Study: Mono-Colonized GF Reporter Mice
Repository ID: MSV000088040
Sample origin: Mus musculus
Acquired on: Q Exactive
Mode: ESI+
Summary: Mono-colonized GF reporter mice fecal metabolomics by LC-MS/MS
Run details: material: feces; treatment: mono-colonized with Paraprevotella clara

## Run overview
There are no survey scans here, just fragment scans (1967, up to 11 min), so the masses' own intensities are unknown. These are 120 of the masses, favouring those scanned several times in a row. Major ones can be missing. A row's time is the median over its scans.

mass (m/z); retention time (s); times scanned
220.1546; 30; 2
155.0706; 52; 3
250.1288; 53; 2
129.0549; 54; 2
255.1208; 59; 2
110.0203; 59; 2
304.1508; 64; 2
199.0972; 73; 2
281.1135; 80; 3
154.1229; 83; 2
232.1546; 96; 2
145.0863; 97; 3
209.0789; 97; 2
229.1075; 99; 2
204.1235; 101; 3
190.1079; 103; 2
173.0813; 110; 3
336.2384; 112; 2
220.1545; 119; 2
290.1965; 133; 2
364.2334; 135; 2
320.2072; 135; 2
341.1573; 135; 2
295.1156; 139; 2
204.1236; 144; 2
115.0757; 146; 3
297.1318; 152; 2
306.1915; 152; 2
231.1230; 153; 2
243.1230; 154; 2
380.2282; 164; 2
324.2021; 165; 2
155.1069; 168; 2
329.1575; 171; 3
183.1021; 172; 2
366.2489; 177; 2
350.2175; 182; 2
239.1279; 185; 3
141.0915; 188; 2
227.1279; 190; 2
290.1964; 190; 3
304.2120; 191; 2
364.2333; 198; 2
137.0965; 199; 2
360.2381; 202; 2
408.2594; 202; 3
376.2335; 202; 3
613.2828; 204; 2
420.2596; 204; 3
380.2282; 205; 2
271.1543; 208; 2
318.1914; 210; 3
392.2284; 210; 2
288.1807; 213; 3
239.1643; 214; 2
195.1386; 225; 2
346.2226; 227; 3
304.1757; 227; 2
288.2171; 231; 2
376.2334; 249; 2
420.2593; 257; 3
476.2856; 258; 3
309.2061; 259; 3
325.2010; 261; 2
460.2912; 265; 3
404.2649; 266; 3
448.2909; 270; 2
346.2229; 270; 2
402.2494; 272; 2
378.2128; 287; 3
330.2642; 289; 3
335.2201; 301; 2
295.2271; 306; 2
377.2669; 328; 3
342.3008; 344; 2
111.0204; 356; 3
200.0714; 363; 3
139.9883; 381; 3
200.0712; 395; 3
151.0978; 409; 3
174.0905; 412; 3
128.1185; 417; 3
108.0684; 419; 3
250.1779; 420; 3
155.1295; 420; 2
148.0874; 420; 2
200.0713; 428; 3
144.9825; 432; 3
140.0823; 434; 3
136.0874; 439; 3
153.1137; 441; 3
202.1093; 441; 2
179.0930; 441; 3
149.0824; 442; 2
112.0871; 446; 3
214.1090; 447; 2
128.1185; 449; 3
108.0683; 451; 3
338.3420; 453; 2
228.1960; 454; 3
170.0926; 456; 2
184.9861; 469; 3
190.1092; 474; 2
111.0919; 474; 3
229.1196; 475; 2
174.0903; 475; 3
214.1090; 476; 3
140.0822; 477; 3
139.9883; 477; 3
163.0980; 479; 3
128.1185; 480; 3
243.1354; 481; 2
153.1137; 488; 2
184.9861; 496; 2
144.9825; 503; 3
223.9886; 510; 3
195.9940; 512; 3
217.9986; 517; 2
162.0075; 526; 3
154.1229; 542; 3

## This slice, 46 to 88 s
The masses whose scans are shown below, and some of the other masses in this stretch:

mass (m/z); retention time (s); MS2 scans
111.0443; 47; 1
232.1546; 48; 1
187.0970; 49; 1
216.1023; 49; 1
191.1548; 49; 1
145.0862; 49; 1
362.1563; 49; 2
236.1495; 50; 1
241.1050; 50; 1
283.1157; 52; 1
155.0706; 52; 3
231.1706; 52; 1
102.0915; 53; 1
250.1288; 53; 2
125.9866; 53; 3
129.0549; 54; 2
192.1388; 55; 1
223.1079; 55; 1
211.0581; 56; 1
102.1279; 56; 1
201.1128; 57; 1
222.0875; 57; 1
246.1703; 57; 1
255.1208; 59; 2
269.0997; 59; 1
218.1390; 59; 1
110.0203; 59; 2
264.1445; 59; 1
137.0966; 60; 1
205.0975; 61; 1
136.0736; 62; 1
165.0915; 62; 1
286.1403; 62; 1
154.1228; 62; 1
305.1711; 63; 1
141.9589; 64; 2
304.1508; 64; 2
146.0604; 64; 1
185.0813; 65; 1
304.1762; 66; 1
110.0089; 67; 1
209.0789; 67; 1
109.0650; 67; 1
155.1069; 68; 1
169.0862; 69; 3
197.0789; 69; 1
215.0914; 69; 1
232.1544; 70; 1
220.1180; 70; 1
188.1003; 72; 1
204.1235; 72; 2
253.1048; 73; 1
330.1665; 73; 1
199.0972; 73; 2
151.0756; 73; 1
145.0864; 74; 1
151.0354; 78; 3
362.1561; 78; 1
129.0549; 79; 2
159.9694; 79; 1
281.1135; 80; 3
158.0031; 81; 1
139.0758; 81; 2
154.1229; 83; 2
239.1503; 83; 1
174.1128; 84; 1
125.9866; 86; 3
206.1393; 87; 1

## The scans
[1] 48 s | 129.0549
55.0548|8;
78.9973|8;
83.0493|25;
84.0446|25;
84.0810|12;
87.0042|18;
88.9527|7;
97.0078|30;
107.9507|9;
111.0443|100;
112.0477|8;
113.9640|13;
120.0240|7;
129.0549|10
Precursor loses H2O to 111.0443, CH2O2 to 83.0493. By mass alone: 111.0443 C6H7O2+, 84.0446 C4H6NO+, 83.0493 C5H7O+, 55.0548 C4H7+. Often a marker: 84.0446 (glutamate or glutamine fragment); isomers are possible. Formula: undetermined. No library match.

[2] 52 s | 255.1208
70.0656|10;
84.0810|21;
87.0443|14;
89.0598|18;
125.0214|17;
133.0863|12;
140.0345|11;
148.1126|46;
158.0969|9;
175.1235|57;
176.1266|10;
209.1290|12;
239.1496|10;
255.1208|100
By mass alone: 158.0969 C11H12N+, 148.1126 C10H14N+, 133.0863 C6H13O3+, 89.0598 C4H9O2+, 87.0443 C4H7O2+, 84.0810 C5H10N+, 70.0656 C4H8N+. Often a marker: 133.0863 (polyethylene glycol unit), 89.0598 (polyethylene glycol unit), 84.0810 (lysine or pipecolate immonium); isomers are possible. Formula: undetermined. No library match.

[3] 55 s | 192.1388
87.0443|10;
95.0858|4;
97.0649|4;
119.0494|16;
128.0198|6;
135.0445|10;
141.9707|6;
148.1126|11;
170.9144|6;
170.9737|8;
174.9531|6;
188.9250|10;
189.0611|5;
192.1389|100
C12H18NO+; most likely C12H17NO as [M+H]+. No structure assigned.

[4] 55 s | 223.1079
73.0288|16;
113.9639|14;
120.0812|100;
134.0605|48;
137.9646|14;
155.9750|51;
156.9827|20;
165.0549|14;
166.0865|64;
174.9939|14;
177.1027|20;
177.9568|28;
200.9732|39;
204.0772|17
[M+H]+ of C11H14N2O3; probably Glycyl-phenylalanine, NCC(=O)NC(Cc1ccccc1)C(=O)O or a near isomer. Likely class: Carboxylic acids and derivatives.
Peaks:
  73.0288 = C3H5O2+ (loss of C8H10N2O)
  120.0812 = C8H10N+ (loss of C3H5NO3)
  134.0605 = C8H8NO+ (loss of C3H7NO2)
  165.0549 = C9H9O3+ (loss of C2H6N2)
  166.0865 = C9H12NO2+ (loss of C2H3NO)
  177.1027 = C10H13N2O+ (loss of CH2O2)

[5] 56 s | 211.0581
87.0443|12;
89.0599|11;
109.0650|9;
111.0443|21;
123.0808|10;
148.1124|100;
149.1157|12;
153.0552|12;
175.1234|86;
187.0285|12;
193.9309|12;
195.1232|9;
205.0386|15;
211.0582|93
Ion formula C8H12NaO5+; adduct and structure open. Another ion of the same compound would help confirm this. Some main peaks are unassigned, so the spectrum may be mixed.

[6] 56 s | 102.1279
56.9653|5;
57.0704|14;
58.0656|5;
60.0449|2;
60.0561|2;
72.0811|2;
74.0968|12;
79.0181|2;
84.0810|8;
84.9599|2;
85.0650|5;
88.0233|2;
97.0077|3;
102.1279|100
[M+H]+ of C6H15N; best candidate, uncertain: Triethylamine, CCN(CC)CC. Likely class: Organonitrogen compounds.
Peaks:
  57.0704 = C4H9+ (loss of C2H7N)
  58.0656 = C3H8N+ (loss of C3H8)
  72.0811 = C4H10N+ (loss of C2H6)
  74.0968 = C4H12N+ (loss of C2H4)
  102.1279 = precursor
Possible structures for C6H15N [M+H]+ (probability):
  Triethylamine, CCN(CC)CC (0.70)
  N,N-dimethylbutylamine, CCCCN(C)C (0.03)
  none of these (0.27)

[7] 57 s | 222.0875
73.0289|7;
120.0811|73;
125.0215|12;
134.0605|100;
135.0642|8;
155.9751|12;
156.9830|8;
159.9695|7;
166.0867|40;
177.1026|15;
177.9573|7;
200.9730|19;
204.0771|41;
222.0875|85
Ion formula probably C10H12N3O3+.
Peaks:
  73.0289 = C3H5O2+ (loss of C7H7N3O)
  120.0811 = C8H10N+ (loss of C2H2N2O3)
  125.0215 = C4H3N3O2+•
  134.0605 = C8H8NO+ (loss of C2H4N2O2)
  166.0867 = C9H12NO2+ (loss of CN2O)
  204.0771 = C10H10N3O2+ (loss of H2O)
  222.0875 = precursor

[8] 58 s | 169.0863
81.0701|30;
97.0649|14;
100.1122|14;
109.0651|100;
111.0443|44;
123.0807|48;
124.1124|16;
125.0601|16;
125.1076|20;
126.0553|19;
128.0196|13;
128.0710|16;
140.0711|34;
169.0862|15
C9H13O3+; most likely C9H12O3 as [M+H]+. No structure assigned.
Peaks:
  81.0701 = C6H9+ (loss of C3H4O3)
  97.0649 = C6H9O+ (loss of C3H4O2)
  109.0651 = C7H9O+ (loss of C2H4O2)
  111.0443 = C6H7O2+ (loss of C3H6O)
  125.0601 = C7H9O2+ (loss of C2H4O)
  169.0862 = precursor
Possible structures for C9H12O3 [M+H]+ (probability):
  3-methyl-2-(3-oxobutyl)-2H-furan-5-one, CC(=O)CCC1OC(=O)C=C1C (0.09)
  3,5-dimethyl-5-(2-oxopropyl)furan-2-one, CC(=O)CC1(C)C=C(C)C(=O)O1 (0.05)
  CC(=O)CCC1=C(C)COC1=O (in silico) (0.04)
  none of these (0.82)

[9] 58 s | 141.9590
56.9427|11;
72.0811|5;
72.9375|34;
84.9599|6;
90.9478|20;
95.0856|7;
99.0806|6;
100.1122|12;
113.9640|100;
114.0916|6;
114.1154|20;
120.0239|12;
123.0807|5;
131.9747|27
Reads as inorganic or metal-containing ion.

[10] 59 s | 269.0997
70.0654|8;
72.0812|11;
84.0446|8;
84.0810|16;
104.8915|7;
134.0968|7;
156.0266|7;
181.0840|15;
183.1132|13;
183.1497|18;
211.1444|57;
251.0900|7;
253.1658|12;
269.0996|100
Precursor loses H2O to 251.0900. By mass alone: 134.0968 C9H12N+, 84.0810 C5H10N+, 84.0446 C4H6NO+, 72.0812 C4H10N+, 70.0654 C4H8N+. Often a marker: 84.0810 (lysine or pipecolate immonium); isomers are possible. Formula: undetermined. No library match.

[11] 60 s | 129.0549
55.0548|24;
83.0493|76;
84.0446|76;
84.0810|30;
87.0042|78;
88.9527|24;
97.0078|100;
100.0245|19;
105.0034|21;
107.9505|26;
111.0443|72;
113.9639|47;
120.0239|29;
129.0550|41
Precursor loses H2O to 111.0443, CH2O2 to 83.0493, C2H2O3 to 55.0548. By mass alone: 111.0443 C6H7O2+, 84.0446 C4H6NO+, 83.0493 C5H7O+, 55.0548 C4H7+. Often a marker: 84.0446 (glutamate or glutamine fragment); isomers are possible. Formula: undetermined. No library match.

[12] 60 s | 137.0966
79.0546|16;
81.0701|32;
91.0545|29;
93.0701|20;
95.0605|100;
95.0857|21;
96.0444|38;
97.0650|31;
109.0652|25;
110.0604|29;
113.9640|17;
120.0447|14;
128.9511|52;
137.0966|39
Ion formula probably C9H13O+.

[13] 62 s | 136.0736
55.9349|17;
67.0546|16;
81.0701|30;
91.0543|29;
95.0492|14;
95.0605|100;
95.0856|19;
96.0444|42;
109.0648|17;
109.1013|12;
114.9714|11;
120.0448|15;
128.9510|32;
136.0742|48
Ion formula probably C8H10NO+.

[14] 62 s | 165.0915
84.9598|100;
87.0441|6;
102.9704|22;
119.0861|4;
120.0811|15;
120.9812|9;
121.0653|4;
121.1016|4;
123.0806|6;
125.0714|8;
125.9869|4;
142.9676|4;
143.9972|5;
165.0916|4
By mass alone: 125.0714 C6H9N2O+, 120.0811 C8H10N+, 87.0441 C4H7O2+. Often a marker: 120.0811 (phenylalanine immonium); isomers are possible. Formula: undetermined. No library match.

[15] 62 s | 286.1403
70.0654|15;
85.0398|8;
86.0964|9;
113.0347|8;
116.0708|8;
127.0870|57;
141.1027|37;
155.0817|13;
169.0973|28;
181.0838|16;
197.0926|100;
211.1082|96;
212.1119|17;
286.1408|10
C12H20N3O5+; most likely C12H19N3O5 as [M+H]+. No structure assigned. Likely class: Carboxylic acids and derivatives.
Peaks:
  70.0654 = C4H8N+
  85.0398 = C3H5N2O+
  86.0964 = C5H12N+
  113.0347 = C4H5N2O2+ (loss of C8H15NO3)
  116.0708 = C5H10NO2+ (loss of C7H10N2O3)
  127.0870 = C6H11N2O+ (loss of C6H9NO4)
  141.1027 = C7H13N2O+ (loss of C5H7NO4)
  155.0817 = C7H11N2O2+ (loss of C5H9NO3)
  169.0973 = C8H13N2O2+ (loss of C4H7NO3)
  197.0926 = C9H13N2O3+ (loss of C3H7NO2)
  211.1082 = C10H15N2O3+ (loss of C2H5NO2)
  286.1408 = precursor

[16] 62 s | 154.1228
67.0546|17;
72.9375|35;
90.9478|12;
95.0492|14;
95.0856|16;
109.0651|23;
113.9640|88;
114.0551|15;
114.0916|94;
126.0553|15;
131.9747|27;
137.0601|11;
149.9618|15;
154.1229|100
Ion formula C9H16NO+; adduct and structure open. This scan alone may not settle the call.

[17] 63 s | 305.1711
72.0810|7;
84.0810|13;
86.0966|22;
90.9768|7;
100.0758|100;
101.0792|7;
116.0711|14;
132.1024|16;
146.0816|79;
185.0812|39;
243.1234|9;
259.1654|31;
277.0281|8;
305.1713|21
C13H25N2O6+; most likely C13H24N2O6 as [M+H]+. No structure assigned. Likely class: Carboxylic acids and derivatives.
Peaks:
  72.0810 = C4H10N+
  84.0810 = C5H10N+
  86.0966 = C5H12N+
  100.0758 = C5H10NO+
  116.0711 = C5H10NO2+ (loss of C8H15NO4)
  132.1024 = C6H14NO2+ (loss of C7H11NO4)
  146.0816 = C6H12NO3+ (loss of C7H13NO3)
  185.0812 = C9H13O4+ (loss of C4H12N2O2)
  243.1234 = C12H19O5+ (loss of CH6N2O)
  259.1654 = C12H23N2O4+ (loss of CH2O2)
  305.1713 = precursor

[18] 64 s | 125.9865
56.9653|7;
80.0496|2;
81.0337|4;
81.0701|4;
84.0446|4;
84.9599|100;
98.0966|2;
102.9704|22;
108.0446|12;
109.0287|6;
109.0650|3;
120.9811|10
Reads as calcium adduct ion (CaC3H4NO2+).

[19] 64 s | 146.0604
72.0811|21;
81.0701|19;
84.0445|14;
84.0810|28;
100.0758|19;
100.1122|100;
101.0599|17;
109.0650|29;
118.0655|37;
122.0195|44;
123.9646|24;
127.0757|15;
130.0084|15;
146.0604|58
Ion formula probably C9H8NO+. Some main peaks are unassigned, so the spectrum may be mixed.

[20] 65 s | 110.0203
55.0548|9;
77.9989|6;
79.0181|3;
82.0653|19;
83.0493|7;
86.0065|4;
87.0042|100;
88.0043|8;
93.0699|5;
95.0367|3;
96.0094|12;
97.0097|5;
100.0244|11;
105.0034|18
Reads as inorganic or metal-containing ion.

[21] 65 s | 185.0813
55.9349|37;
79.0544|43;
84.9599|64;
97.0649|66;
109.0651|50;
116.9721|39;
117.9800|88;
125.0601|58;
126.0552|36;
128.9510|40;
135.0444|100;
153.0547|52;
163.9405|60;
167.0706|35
Precursor loses H2O to 167.0706, CH4O to 153.0547, C2H4O2 to 125.0601. By mass alone: 126.0552 C6H8NO2+, 125.0601 C7H9O2+, 109.0651 C7H9O+, 97.0649 C6H9O+, 79.0544 C6H7+. Formula: undetermined. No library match.

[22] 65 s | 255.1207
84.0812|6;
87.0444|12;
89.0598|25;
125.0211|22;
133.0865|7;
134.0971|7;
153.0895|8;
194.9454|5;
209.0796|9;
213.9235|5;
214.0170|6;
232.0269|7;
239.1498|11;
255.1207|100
Precursor loses C2H6O to 209.0796. By mass alone: 134.0971 C9H12N+, 133.0865 C6H13O3+, 89.0598 C4H9O2+, 87.0444 C4H7O2+, 84.0812 C5H10N+. Often a marker: 133.0865 (polyethylene glycol unit), 89.0598 (polyethylene glycol unit), 84.0812 (lysine or pipecolate immonium); isomers are possible. Formula: undetermined. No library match.

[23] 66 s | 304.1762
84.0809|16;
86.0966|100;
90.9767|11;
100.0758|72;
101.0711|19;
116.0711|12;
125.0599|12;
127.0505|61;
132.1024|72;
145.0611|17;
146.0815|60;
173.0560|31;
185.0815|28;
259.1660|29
A weak lead: CAR 7:1;O2, C14H25NO6, [M+H]+. This scan alone may not settle the call.
Peaks:
  84.0809 = C5H10N+
  86.0966 = C5H12N+
  100.0758 = C5H10NO+
  116.0711 = C5H10NO2+ (loss of C9H16O4)
  125.0599 = C7H9O2+ (loss of C7H17NO4)
  132.1024 = C6H14NO2+ (loss of C8H12O4)
  146.0815 = C6H12NO3+ (loss of C8H14O3)
  185.0815 = C9H13O4+ (loss of C5H13NO2)

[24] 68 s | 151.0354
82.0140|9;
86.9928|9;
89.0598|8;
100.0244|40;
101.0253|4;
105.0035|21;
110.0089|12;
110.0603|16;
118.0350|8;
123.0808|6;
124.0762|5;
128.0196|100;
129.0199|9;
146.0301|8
Reads as magnesium adduct ion (MgC5H7N2O2+).

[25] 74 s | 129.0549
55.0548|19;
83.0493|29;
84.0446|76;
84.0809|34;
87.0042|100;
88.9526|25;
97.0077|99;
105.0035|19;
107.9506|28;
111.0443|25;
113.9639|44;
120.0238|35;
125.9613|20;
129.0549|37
Precursor loses H2O to 111.0443, CH2O2 to 83.0493, C2H2O3 to 55.0548. By mass alone: 111.0443 C6H7O2+, 84.0446 C4H6NO+, 83.0493 C5H7O+, 55.0548 C4H7+. Often a marker: 84.0446 (glutamate or glutamine fragment); isomers are possible. Formula: undetermined. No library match.

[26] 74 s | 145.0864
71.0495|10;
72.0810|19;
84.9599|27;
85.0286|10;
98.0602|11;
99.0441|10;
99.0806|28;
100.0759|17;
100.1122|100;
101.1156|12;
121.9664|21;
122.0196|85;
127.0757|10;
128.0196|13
C7H13O3+; most likely C7H12O3 as [M+H]+. No structure assigned. Some main peaks are unassigned, so the spectrum may be mixed.

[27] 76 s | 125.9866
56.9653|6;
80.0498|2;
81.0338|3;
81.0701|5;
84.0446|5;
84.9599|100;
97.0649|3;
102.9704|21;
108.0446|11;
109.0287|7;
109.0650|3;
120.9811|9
Reads as calcium adduct ion (CaC3H4NO2+).

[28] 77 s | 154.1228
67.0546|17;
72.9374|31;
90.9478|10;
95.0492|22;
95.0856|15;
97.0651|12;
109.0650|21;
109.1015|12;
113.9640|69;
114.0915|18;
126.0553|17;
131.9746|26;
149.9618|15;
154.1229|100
Ion formula C9H16NO+; adduct and structure open. This scan alone may not settle the call.

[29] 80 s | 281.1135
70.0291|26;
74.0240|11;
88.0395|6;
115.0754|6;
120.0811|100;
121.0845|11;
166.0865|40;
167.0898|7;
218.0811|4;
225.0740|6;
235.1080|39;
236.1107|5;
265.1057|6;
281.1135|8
[M+H]+ of C13H16N2O5; best candidate, uncertain: beta-aspartyl-phenylalanine, NC(CC(=O)NC(Cc1ccccc1)C(=O)O)C(=O)O.
Peaks:
  70.0291 = C3H4NO+
  74.0240 = C2H4NO2+
  88.0395 = C3H6NO2+ (loss of C10H11NO3)
  115.0754 = C6H11O2+ (loss of C7H6N2O3)
  120.0811 = C8H10N+ (loss of C5H7NO5)
  166.0865 = C9H12NO2+ (loss of C4H5NO3)
  218.0811 = C12H12NO3+ (loss of CH5NO2)
  235.1080 = C12H15N2O3+ (loss of CH2O2)
  281.1135 = precursor
Possible structures for C13H16N2O5 [M+H]+ (probability):
  beta-aspartyl-phenylalanine, NC(CC(=O)NC(Cc1ccccc1)C(=O)O)C(=O)O (0.60)
  Asp-Phe, NC(CC(=O)O)C(=O)NC(Cc1ccccc1)C(=O)O (0.05)
  none of these (0.35)

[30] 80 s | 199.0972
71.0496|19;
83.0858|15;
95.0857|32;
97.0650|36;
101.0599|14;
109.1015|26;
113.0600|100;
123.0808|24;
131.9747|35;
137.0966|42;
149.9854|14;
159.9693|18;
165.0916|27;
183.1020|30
C10H15O4+; most likely C10H14O4 as [M+H]+. No structure assigned.
Peaks:
  71.0496 = C4H7O+ (loss of C6H8O3)
  83.0858 = C6H11+ (loss of C4H4O4)
  95.0857 = C7H11+ (loss of C3H4O4)
  97.0650 = C6H9O+ (loss of C4H6O3)
  101.0599 = C5H9O2+ (loss of C5H6O2)
  109.1015 = C8H13+ (loss of C2H2O4)
  113.0600 = C6H9O2+ (loss of C4H6O2)
  137.0966 = C9H13O+ (loss of CH2O3)

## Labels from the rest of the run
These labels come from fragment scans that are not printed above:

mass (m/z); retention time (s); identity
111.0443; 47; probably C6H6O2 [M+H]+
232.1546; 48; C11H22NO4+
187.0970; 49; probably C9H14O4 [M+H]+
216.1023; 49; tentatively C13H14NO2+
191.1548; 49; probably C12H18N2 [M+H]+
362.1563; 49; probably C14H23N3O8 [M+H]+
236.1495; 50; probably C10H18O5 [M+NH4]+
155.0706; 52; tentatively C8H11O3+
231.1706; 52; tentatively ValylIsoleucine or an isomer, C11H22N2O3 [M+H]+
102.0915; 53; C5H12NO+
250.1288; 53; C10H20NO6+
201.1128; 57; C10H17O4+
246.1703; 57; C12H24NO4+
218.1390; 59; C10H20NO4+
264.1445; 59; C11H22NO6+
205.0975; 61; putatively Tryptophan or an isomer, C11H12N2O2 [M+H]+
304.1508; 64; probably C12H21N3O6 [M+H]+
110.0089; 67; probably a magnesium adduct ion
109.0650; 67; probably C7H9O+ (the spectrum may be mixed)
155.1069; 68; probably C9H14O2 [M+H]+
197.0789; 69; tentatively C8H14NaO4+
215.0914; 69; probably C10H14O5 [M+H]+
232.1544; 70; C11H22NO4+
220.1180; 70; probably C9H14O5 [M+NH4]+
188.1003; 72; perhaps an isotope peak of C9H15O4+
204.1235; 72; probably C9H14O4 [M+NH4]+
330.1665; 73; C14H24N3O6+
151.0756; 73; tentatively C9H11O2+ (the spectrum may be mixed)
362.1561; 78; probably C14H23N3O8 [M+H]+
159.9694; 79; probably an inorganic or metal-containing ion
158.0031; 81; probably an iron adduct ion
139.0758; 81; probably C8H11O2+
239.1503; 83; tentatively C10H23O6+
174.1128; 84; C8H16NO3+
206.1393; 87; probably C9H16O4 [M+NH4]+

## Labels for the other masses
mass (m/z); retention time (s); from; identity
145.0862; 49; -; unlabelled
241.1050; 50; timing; probably [M+Na]+ of the molecule that gives 236.1495 (C10H18O5)
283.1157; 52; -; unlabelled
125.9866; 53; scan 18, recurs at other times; probably a calcium adduct ion (perhaps background, or a peak's tail)
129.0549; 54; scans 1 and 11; unlabelled
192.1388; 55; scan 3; probably C12H17NO [M+H]+
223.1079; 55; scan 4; likely Glycyl-phenylalanine or an isomer, C11H14N2O3 [M+H]+
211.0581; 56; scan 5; probably C8H12NaO5+ (the spectrum may be mixed)
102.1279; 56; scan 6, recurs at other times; tentatively Triethylamine, C6H15N [M+H]+, usually a lab contaminant (perhaps background, or a peak's tail)
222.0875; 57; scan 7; tentatively C10H12N3O3+
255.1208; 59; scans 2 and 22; unlabelled
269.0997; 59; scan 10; unlabelled
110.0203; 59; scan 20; probably an inorganic or metal-containing ion
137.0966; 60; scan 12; tentatively C9H13O+
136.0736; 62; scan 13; tentatively C8H10NO+
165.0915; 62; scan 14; unlabelled
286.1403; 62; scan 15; probably C12H19N3O5 [M+H]+
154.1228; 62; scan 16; probably C9H16NO+
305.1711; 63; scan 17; probably C13H24N2O6 [M+H]+
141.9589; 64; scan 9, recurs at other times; probably an inorganic or metal-containing ion (perhaps background, or a peak's tail)
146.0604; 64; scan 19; tentatively C9H8NO+ (the spectrum may be mixed)
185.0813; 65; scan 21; unlabelled
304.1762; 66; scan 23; tentatively CAR 7:1;O2, C14H25NO6 [M+H]+
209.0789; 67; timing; probably [M+Na]+ of the molecule that gives 204.1235 (C9H14O4)
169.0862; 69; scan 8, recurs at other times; probably C9H12O3 [M+H]+ (perhaps background, or a peak's tail)
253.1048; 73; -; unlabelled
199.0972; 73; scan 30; probably C10H14O4 [M+H]+
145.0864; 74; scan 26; probably C7H12O3 [M+H]+ (the spectrum may be mixed)
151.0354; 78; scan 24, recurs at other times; probably a magnesium adduct ion (perhaps background, or a peak's tail)
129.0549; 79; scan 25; unlabelled
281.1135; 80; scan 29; tentatively beta-aspartyl-phenylalanine, C13H16N2O5 [M+H]+
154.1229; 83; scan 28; probably C9H16NO+
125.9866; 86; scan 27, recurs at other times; probably a calcium adduct ion (perhaps background, or a peak's tail)

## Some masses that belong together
- At 50 s, 2 masses probably come from one molecule, C10H18O5: 236.1495 [M+NH4]+ and 241.1050 [M+Na]+.
- At 72 s, 2 masses probably come from one molecule, C9H14O4: 204.1235 [M+NH4]+ and 209.0789 [M+Na]+.